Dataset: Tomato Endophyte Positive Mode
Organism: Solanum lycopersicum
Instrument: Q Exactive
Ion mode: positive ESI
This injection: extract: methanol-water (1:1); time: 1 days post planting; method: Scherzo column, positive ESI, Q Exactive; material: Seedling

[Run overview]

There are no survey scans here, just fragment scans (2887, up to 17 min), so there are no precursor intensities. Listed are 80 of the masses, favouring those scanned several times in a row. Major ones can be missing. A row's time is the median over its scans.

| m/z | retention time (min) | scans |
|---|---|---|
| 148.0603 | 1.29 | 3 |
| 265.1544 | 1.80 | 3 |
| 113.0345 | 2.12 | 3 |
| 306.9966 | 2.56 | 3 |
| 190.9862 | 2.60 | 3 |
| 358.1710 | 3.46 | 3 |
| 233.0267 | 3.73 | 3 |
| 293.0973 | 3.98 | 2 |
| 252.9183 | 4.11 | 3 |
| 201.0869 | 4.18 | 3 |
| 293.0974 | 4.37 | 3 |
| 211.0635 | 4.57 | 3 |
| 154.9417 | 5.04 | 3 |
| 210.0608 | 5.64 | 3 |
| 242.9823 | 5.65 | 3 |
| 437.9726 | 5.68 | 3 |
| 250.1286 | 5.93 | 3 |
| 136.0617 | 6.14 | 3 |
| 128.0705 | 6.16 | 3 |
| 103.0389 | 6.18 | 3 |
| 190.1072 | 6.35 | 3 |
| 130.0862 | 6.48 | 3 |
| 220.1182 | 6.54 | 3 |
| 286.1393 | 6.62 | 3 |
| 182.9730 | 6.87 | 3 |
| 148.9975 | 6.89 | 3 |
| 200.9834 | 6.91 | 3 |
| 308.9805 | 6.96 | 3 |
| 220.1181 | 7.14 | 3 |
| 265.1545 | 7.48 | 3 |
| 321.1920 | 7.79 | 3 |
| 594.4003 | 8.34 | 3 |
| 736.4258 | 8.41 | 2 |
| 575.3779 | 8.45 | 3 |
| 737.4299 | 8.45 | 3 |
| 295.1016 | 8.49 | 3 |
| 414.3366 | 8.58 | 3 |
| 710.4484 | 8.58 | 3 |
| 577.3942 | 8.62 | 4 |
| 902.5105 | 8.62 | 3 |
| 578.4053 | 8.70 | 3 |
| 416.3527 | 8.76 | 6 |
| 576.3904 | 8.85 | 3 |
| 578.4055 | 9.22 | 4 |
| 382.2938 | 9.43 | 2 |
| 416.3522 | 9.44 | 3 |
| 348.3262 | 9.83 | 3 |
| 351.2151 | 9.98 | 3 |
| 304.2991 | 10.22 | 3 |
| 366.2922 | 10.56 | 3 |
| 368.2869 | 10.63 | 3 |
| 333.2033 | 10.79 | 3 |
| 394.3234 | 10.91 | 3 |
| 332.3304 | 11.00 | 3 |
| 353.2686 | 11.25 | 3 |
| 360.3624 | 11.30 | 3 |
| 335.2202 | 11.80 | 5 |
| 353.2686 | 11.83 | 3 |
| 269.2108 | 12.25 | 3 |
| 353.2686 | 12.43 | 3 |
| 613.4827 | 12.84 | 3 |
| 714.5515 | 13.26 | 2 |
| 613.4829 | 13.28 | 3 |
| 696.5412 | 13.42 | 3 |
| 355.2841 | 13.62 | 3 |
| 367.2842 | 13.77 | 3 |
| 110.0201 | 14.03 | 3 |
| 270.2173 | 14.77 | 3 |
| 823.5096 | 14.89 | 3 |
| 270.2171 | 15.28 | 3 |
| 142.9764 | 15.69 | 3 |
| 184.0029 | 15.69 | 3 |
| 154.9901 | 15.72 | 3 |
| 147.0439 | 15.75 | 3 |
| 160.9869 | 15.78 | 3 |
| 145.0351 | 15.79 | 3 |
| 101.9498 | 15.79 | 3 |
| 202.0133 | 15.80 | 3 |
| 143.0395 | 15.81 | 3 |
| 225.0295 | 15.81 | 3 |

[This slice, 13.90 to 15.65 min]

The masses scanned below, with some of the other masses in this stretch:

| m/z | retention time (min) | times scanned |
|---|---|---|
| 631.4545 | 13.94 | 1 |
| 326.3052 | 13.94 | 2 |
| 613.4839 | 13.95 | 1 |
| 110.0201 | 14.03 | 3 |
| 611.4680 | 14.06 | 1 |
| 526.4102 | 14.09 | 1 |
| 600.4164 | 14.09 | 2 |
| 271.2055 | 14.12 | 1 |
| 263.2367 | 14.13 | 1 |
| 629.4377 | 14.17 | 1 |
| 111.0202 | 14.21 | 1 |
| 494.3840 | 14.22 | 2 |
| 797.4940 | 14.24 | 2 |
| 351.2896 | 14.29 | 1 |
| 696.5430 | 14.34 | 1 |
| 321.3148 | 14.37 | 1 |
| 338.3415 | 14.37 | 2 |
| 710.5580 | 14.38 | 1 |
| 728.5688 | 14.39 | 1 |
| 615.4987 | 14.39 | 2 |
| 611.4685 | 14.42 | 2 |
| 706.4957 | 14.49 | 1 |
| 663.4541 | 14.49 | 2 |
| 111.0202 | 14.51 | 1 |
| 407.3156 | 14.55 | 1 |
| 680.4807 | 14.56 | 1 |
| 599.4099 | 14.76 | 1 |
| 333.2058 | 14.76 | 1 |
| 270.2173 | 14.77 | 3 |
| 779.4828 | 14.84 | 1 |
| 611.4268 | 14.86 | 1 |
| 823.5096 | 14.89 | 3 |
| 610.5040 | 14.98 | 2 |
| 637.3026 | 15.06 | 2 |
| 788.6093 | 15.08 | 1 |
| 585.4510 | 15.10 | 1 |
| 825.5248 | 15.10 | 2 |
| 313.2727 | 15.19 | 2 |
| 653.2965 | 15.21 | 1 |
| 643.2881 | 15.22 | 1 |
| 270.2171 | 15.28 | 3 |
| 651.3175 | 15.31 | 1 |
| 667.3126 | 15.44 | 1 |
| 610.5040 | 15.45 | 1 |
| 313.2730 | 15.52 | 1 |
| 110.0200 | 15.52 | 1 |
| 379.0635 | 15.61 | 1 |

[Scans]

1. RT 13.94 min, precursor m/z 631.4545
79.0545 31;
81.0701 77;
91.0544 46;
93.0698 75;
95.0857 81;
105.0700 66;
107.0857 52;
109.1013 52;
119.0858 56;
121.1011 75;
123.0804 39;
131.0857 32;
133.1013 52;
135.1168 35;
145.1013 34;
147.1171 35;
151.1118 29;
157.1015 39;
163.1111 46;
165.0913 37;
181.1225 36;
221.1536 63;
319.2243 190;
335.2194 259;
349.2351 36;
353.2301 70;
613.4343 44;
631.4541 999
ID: Likely formula C36H64O7 ([M+Na]+, ion C36H64NaO7+).
Peaks:
  631.4541 precursor
  353.2301 C18H34NaO5+
  349.2351 C19H34NaO4+
  335.2194 C18H32NaO4+
  319.2243 C18H32NaO3+
  221.1536 C14H21O2+
  181.1225 C11H17O2+
  165.0913 C10H13O2+
  163.1111 C11H15O+
  157.1015 C12H13+
  151.1118 C10H15O+
  147.1171 C11H15+
  145.1013 C11H13+
  135.1168 C10H15+
  133.1013 C10H13+
  131.0857 C10H11+
  123.0804 C8H11O+
  121.1011 C9H13+
  119.0858 C9H11+
  109.1013 C8H13+
  107.0857 C8H11+
  105.0700 C8H9+
  95.0857 C7H11+
  93.0698 C7H9+
  91.0544 C7H7+
  81.0701 C6H9+
  79.0545 C6H7+

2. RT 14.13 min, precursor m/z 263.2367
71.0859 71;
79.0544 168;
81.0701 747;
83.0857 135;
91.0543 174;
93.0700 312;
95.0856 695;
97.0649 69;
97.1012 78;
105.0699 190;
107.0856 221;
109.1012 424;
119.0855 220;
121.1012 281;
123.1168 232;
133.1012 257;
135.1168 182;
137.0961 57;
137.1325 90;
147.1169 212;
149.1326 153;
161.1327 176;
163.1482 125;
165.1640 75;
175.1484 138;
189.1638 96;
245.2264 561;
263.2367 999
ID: Ion formula C18H31O+; adduct and structure open.
Peaks:
  263.2367 precursor
  245.2264 C18H29+
  189.1638 C14H21+
  175.1484 C13H19+
  165.1640 C12H21+
  163.1482 C12H19+
  161.1327 C12H17+
  149.1326 C11H17+
  147.1169 C11H15+
  137.1325 C10H17+
  137.0961 C9H13O+
  135.1168 C10H15+
  133.1012 C10H13+
  123.1168 C9H15+
  121.1012 C9H13+
  119.0855 C9H11+
  109.1012 C8H13+
  107.0856 C8H11+
  105.0699 C8H9+
  97.1012 C7H13+
  97.0649 C6H9O+
  95.0856 C7H11+
  93.0700 C7H9+
  91.0543 C7H7+
  83.0857 C6H11+
  81.0701 C6H9+
  79.0544 C6H7+
  71.0859 C5H11+

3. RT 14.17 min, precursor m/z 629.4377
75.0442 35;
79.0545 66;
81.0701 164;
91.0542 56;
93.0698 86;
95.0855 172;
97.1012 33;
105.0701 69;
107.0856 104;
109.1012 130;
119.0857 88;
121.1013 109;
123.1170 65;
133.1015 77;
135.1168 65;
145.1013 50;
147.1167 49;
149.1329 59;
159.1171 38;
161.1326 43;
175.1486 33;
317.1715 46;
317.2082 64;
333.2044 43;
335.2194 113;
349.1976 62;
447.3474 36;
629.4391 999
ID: C38H61O7+ fits the precursor's mass; [M+H]+ of C38H60O7. Structure not assigned.
Peaks:
  629.4391 precursor
  447.3474 C28H47O4+
  175.1486 C13H19+
  161.1326 C12H17+
  159.1171 C12H15+
  149.1329 C11H17+
  147.1167 C11H15+
  145.1013 C11H13+
  135.1168 C10H15+
  133.1015 C10H13+
  123.1170 C9H15+
  121.1013 C9H13+
  119.0857 C9H11+
  109.1012 C8H13+
  107.0856 C8H11+
  105.0701 C8H9+
  97.1012 C7H13+
  95.0855 C7H11+
  93.0698 C7H9+
  91.0542 C7H7+
  81.0701 C6H9+
  79.0545 C6H7+
  75.0442 C3H7O2+

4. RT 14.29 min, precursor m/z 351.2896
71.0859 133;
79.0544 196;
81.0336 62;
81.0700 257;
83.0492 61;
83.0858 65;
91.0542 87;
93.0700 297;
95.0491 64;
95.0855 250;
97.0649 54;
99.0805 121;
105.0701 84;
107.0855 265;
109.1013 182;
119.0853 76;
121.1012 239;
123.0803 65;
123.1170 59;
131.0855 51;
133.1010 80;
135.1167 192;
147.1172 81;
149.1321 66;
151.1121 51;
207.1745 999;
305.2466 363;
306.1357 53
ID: Ion formula C22H39O3+; adduct and structure open.
Peaks:
  305.2466 C20H33O2+
  207.1745 C14H23O+
  151.1121 C10H15O+
  149.1321 C11H17+
  147.1172 C11H15+
  135.1167 C10H15+
  133.1010 C10H13+
  131.0855 C10H11+
  123.1170 C9H15+
  123.0803 C8H11O+
  121.1012 C9H13+
  119.0853 C9H11+
  109.1013 C8H13+
  107.0855 C8H11+
  105.0701 C8H9+
  99.0805 C6H11O+
  97.0649 C6H9O+
  95.0855 C7H11+
  95.0491 C6H7O+
  93.0700 C7H9+
  91.0542 C7H7+
  83.0858 C6H11+
  83.0492 C5H7O+
  81.0700 C6H9+
  81.0336 C5H5O+
  79.0544 C6H7+
  71.0859 C5H11+

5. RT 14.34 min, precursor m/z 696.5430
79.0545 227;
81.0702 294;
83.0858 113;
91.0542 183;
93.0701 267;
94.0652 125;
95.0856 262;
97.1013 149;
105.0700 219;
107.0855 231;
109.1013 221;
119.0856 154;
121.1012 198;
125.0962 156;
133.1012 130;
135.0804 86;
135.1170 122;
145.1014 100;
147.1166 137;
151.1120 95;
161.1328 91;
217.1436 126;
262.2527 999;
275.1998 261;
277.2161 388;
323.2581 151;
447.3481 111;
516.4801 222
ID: Best ion formula, uncertain: C40H74NO8+. This scan alone may not settle the call.
Peaks:
  447.3481 C28H47O4+
  323.2581 C20H35O3+
  277.2161 C18H29O2+
  275.1998 C18H27O2+
  262.2527 C18H32N+
  217.1436 C11H21O4+
  161.1328 C12H17+
  151.1120 C10H15O+
  147.1166 C11H15+
  145.1014 C11H13+
  135.1170 C10H15+
  135.0804 C9H11O+
  133.1012 C10H13+
  125.0962 C8H13O+
  121.1012 C9H13+
  119.0856 C9H11+
  109.1013 C8H13+
  107.0855 C8H11+
  105.0700 C8H9+
  97.1013 C7H13+
  95.0856 C7H11+
  94.0652 C6H8N+
  93.0701 C7H9+
  91.0542 C7H7+
  83.0858 C6H11+
  81.0702 C6H9+
  79.0545 C6H7+

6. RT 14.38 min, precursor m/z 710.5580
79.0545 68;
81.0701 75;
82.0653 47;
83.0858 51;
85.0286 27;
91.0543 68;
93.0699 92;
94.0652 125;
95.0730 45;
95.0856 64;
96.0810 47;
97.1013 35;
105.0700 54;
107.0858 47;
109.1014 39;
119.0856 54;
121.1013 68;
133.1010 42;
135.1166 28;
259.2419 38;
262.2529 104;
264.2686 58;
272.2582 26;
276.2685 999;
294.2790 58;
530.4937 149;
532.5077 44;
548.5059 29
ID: Ion formula C41H76NO8+; adduct and structure open.
Peaks:
  532.5077 C35H66NO2+
  530.4937 C35H64NO2+
  294.2790 C19H36NO+
  276.2685 C19H34N+
  264.2686 C18H34N+
  262.2529 C18H32N+
  133.1010 C10H13+
  121.1013 C9H13+
  119.0856 C9H11+
  107.0858 C8H11+
  105.0700 C8H9+
  96.0810 C6H10N+
  95.0856 C7H11+
  94.0652 C6H8N+
  93.0699 C7H9+
  91.0543 C7H7+
  83.0858 C6H11+
  82.0653 C5H8N+
  81.0701 C6H9+
  79.0545 C6H7+

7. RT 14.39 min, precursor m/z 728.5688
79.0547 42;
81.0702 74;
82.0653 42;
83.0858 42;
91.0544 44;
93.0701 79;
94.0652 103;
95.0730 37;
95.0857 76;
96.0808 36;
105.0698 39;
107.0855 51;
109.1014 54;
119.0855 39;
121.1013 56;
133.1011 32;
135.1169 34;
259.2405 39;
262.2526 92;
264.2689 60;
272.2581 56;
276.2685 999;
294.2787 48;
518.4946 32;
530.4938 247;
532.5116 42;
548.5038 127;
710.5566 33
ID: Lipid HexCer 35:2;O3 (C41H77NO9, [M+H]+); chains and positions are not fixed.
Peaks:
  548.5038 C35H66NO3+
  530.4938 C35H64NO2+
  294.2787 C19H36NO+
  276.2685 C19H34N+
  272.2581 C16H34NO2+
  264.2689 C18H34N+
  262.2526 C18H32N+
  121.1013 C9H13+
  109.1014 C8H13+
  107.0855 C8H11+
  95.0857 C7H11+
  94.0652 C6H8N+
  93.0701 C7H9+
  91.0544 C7H7+
  83.0858 C6H11+
  82.0653 C5H8N+
  81.0702 C6H9+
  79.0547 C6H7+

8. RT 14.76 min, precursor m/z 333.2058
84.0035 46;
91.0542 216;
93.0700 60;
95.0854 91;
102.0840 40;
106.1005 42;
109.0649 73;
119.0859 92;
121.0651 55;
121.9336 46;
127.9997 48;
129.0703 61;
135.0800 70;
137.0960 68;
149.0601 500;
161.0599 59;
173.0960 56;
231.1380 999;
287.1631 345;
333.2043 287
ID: Likely formula C20H28O4 ([M+H]+, ion C20H29O4+). Class: Prenol lipids.
Candidates for C20H28O4 [M+H]+, with the chance of each:
  CCC(C)C(=O)OC1c2c(C)coc2CC2CCC(=O)C(C)C21C (6%)
  Cc1coc2c1CC1(C)C(C)CCCC1(OC(=O)CC(C)C)C2=O (5%)
  Cc1coc2c1CC1(C)C(CCC(OC(=O)CC(C)C)C1C)C2=O (4%)
  something else (85%)
Peaks:
  333.2043 precursor
  287.1631 C18H23O3+
  231.1380 C15H19O2+
  173.0960 C12H13O+
  161.0599 C10H9O2+
  149.0601 C9H9O2+
  137.0960 C9H13O+
  135.0800 C9H11O+
  129.0703 C10H9+
  121.0651 C8H9O+
  119.0859 C9H11+
  109.0649 C7H9O+
  95.0854 C7H11+
  93.0700 C7H9+
  91.0542 C7H7+

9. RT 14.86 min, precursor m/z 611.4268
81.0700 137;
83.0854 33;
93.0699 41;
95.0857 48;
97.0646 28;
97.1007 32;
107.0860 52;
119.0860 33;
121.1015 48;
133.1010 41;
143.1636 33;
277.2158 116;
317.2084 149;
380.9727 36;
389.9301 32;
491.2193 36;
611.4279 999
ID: Tentatively the lipid FA 18:3;O (C18H30O3, [2M+Na]+). Another ion of the same compound would help confirm this.
Peaks:
  611.4279 precursor
  317.2084 C18H30NaO3+
  277.2158 C18H29O2+
  133.1010 C10H13+
  121.1015 C9H13+
  119.0860 C9H11+
  107.0860 C8H11+
  97.1007 C7H13+
  97.0646 C6H9O+
  95.0857 C7H11+
  93.0699 C7H9+
  83.0854 C6H11+
  81.0700 C6H9+

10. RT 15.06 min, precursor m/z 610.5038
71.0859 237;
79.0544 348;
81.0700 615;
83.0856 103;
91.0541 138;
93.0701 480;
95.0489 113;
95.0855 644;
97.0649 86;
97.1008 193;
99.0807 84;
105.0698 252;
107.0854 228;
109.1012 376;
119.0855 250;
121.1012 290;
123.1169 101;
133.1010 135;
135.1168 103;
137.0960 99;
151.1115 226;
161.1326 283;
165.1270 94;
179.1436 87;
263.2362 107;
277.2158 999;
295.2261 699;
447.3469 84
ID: Likely formula C36H64O6 ([M+NH4]+, ion C36H68NO6+).
Peaks:
  295.2261 C18H31O3+
  277.2158 C18H29O2+
  263.2362 C18H31O+
  179.1436 C12H19O+
  165.1270 C11H17O+
  161.1326 C12H17+
  151.1115 C10H15O+
  137.0960 C9H13O+
  135.1168 C10H15+
  133.1010 C10H13+
  123.1169 C9H15+
  121.1012 C9H13+
  119.0855 C9H11+
  109.1012 C8H13+
  107.0854 C8H11+
  105.0698 C8H9+
  99.0807 C6H11O+
  97.1008 C7H13+
  97.0649 C6H9O+
  95.0855 C7H11+
  95.0489 C6H7O+
  93.0701 C7H9+
  91.0541 C7H7+
  83.0856 C6H11+
  81.0700 C6H9+
  79.0544 C6H7+
  71.0859 C5H11+

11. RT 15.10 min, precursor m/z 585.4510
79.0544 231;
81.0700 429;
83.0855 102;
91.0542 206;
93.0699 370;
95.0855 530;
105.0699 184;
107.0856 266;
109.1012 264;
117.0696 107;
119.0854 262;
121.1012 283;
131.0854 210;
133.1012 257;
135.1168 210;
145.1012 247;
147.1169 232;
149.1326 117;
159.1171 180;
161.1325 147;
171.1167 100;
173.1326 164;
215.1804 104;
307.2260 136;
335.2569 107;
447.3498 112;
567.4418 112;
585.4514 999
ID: Ion formula C37H61O5+; adduct and structure open.
Peaks:
  585.4514 precursor
  567.4418 C37H59O4+
  335.2569 C21H35O3+
  307.2260 C19H31O3+
  215.1804 C16H23+
  173.1326 C13H17+
  171.1167 C13H15+
  161.1325 C12H17+
  159.1171 C12H15+
  149.1326 C11H17+
  147.1169 C11H15+
  145.1012 C11H13+
  135.1168 C10H15+
  133.1012 C10H13+
  131.0854 C10H11+
  121.1012 C9H13+
  119.0854 C9H11+
  117.0696 C9H9+
  109.1012 C8H13+
  107.0856 C8H11+
  105.0699 C8H9+
  95.0855 C7H11+
  93.0699 C7H9+
  91.0542 C7H7+
  83.0855 C6H11+
  81.0700 C6H9+
  79.0544 C6H7+

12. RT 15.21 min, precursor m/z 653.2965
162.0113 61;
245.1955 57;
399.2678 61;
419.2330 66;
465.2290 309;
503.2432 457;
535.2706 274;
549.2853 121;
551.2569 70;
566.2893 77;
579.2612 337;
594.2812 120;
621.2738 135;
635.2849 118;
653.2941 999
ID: Likely formula C37H40N4O7 ([M+H]+, ion C37H41N4O7+). Class: Tetrapyrroles and derivatives.
Candidates for C37H40N4O7 [M+H]+, with the chance of each:
  C=Cc1c(C)c2cc3nc(c4c5nc(cc6[nH]c(cc1[nH]2)c(C)c6CC)C(C)=C5C(=O)OC4(OC)C(=O)OC)C(CCC(=O)OC)C3C (18%)
  C=Cc1c2[nH]c(c1C)C=C1N=C(C(=C(O)C(=O)OC)C3=NC(=CC4=NC(=C2)C(C)=C4CC)C(C)=C3C(=O)OC)C(CCC(=O)OC)C1C (18%)
  CCC1=C(C=O)c2cc3[nH]c(cc4nc(c5c6[nH]c(cc1n2)c(C)c6C(=O)C5(OC)C(=O)OC)C(CCC(=O)OC)C4C)c(C)c3CC (in silico) (3%)
  something else (61%)
Peaks:
  653.2941 precursor
  635.2849 C37H39N4O6+
  594.2812 C35H38N4O5+•
  579.2612 C34H35N4O5+
  566.2893 C36H40NO5+
  419.2330 C26H31N2O3+
  399.2678 C29H35O+

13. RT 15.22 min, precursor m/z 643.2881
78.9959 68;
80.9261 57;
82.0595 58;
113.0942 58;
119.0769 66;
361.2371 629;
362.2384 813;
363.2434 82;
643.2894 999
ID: Best ion formula, uncertain: C37H40N4NaO5+. Another ion of the same compound would help confirm this.

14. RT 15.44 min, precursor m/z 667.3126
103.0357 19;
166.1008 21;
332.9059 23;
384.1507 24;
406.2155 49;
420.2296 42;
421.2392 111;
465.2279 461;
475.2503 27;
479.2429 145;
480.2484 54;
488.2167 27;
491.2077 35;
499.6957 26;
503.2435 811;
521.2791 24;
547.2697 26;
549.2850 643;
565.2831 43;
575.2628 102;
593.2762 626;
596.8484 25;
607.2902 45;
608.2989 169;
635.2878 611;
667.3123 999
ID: Likely formula C38H42N4O7 ([M+H]+, ion C38H43N4O7+). Class: Tetrapyrroles and derivatives.
Candidates for C38H42N4O7 [M+H]+, with the chance of each:
  COC(=O)CCC1=C(C)c2cc3[nH]c(cc4nc(cc5[nH]c(cc1n2)c(C)c5CCC(=O)OC)C(CCC(=O)OC)=C4C)c(C)c3C(C)=O (27%)
  C=Cc1c2[nH]c(c1C)C=C1N=C(C(=C(O)C(=O)OC)C3=NC(=CC4=NC(=C2)C(C)=C4CC)C(C)=C3C(=O)OC)C(CCC(=O)OCC)C1C (13%)
  CCC1=C(C)C2=NC1=CC1=C(C)C3=C(O)C(C)(C(=O)OC)C(=C4NC(=CC5=NC(=C2)C(CC(=O)OC)=C5C)C(C)C4CCC(=O)OC)C3=N1 (7%)
  C=Cc1c(C)c2cc3nc(c4c5nc(cc6[nH]c(cc1[nH]2)c(C)c6CC)C(C)=C5C(=O)OC4(O)C(=O)OCC)C(CCC(=O)OCC)C3C (4%)
  COC(=O)CCC1=C(C)C2=NC1=Cc1[nH]c(c(=C(C)O)c1C)=CC1=NC(=CC3=NC(=C2)C(C)=C3CCC(=O)OC)C(CCC(=O)OC)=C1C (4%)
  something else (45%)
Peaks:
  667.3123 precursor
  635.2878 C37H39N4O6+
  607.2902 C36H39N4O5+
  593.2762 C35H37N4O5+
  406.2155 C29H28NO+

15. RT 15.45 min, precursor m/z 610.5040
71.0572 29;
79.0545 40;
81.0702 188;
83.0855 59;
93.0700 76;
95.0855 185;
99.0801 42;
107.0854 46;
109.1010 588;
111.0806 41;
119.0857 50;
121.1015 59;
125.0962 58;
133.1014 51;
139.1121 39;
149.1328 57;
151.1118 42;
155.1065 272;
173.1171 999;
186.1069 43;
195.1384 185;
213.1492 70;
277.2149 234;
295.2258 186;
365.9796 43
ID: Likely formula C36H64O6 ([M+NH4]+, ion C36H68NO6+). Class: Fatty Acyls.
Peaks:
  295.2258 C18H31O3+
  213.1492 C12H21O3+
  195.1384 C12H19O2+
  173.1171 C9H17O3+
  155.1065 C9H15O2+
  151.1118 C10H15O+
  149.1328 C11H17+
  133.1014 C10H13+
  125.0962 C8H13O+
  121.1015 C9H13+
  119.0857 C9H11+
  111.0806 C7H11O+
  109.1010 C8H13+
  107.0854 C8H11+
  99.0801 C6H11O+
  95.0855 C7H11+
  93.0700 C7H9+
  83.0855 C6H11+
  81.0702 C6H9+
  79.0545 C6H7+

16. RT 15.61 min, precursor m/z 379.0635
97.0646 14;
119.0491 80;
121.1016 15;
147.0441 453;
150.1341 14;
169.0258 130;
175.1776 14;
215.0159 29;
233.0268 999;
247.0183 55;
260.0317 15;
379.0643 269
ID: Coumaroyl + C6H9O8, O=C(C=Cc1ccc(O)cc1)OC(C(=O)O)C(O)C(O)C(O)C(=O)O or a close isomer (C15H16O10, [M+Na]+).
Candidates for C15H16O10 [M+Na]+, with the chance of each:
  Coumaroyl + C6H9O8, O=C(C=Cc1ccc(O)cc1)OC(C(=O)O)C(O)C(O)C(O)C(=O)O (33%)
  something else (67%)
Peaks:
  379.0643 precursor
  233.0268 C6H10NaO8+
  169.0258 C9H6NaO2+
  147.0441 C9H7O2+
  119.0491 C8H7O+

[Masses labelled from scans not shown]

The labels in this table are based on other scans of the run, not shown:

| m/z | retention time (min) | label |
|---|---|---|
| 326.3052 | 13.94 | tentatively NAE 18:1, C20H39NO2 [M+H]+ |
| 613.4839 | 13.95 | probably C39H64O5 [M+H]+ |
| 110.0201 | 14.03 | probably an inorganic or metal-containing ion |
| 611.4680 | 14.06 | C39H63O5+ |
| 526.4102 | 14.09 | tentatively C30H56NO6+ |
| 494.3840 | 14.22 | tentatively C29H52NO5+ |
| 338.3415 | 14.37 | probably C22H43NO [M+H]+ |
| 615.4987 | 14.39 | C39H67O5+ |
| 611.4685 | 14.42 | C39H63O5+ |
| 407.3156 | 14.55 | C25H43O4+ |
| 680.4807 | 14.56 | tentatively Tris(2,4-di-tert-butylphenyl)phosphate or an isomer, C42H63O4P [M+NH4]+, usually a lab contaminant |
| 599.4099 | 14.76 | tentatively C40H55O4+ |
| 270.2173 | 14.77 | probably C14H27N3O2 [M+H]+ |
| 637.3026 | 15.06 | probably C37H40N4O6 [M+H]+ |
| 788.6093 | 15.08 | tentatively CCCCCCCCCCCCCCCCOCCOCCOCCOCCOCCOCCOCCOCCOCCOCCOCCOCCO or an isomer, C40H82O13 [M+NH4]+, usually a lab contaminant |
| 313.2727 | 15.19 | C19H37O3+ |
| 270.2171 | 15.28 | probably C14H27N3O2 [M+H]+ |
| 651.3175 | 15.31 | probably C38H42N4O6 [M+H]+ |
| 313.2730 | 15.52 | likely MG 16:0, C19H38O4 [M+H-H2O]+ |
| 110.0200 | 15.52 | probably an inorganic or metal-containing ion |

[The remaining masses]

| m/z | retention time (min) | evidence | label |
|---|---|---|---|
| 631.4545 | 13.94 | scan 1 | probably C36H64O7 [M+Na]+ |
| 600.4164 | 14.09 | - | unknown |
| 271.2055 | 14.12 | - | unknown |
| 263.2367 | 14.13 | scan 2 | C18H31O+ |
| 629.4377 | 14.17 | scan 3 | probably C38H60O7 [M+H]+ |
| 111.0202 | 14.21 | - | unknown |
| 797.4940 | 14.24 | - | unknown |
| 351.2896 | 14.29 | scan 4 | C22H39O3+ |
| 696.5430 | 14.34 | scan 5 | tentatively C40H74NO8+ |
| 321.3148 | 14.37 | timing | probably [M+H-NH3]+ of the molecule that gives 338.3415 (C22H43NO) |
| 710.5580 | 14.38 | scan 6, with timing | probably [M+H-H2O]+ of the molecule that gives 728.5688 (HexCer 35:2;O3) |
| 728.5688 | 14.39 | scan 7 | HexCer 35:2;O3, C41H77NO9 [M+H]+ |
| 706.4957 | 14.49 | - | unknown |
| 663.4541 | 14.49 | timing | probably [M+H]+ of the molecule that gives 680.4807 (tentatively Tris(2,4-di-tert-butylphenyl)phosphate or an isomer), usually a lab contaminant |
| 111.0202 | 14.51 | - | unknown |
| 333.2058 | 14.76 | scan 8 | probably C20H28O4 [M+H]+ |
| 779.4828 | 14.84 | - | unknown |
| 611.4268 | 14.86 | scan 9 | tentatively FA 18:3;O, C18H30O3 [2M+Na]+ |
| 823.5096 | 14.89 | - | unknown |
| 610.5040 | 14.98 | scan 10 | probably C36H64O6 [M+NH4]+ |
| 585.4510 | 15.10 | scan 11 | C37H61O5+ |
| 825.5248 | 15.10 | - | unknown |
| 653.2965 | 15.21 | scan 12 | probably C37H40N4O7 [M+H]+ |
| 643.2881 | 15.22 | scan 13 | tentatively C37H40N4NaO5+ |
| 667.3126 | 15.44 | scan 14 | probably C38H42N4O7 [M+H]+ |
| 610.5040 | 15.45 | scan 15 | probably C36H64O6 [M+NH4]+ |
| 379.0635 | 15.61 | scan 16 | Coumaroyl + C6H9O8 or an isomer, C15H16O10 [M+Na]+ |

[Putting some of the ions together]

- At 14.37 min, 2 masses probably come from one molecule, C22H43NO: 338.3415 [M+H]+ and 321.3148 [M+H-NH3]+.
- At 14.39 min, 2 masses probably come from one molecule, HexCer 35:2;O3 (C41H77NO9): 728.5688 [M+H]+ and 710.5580 [M+H-H2O]+.
- At 14.56 min, 2 masses probably come from one molecule, tentatively Tris(2,4-di-tert-butylphenyl)phosphate or an isomer (C42H63O4P), usually a lab contaminant: 680.4807 [M+NH4]+ and 663.4541 [M+H]+.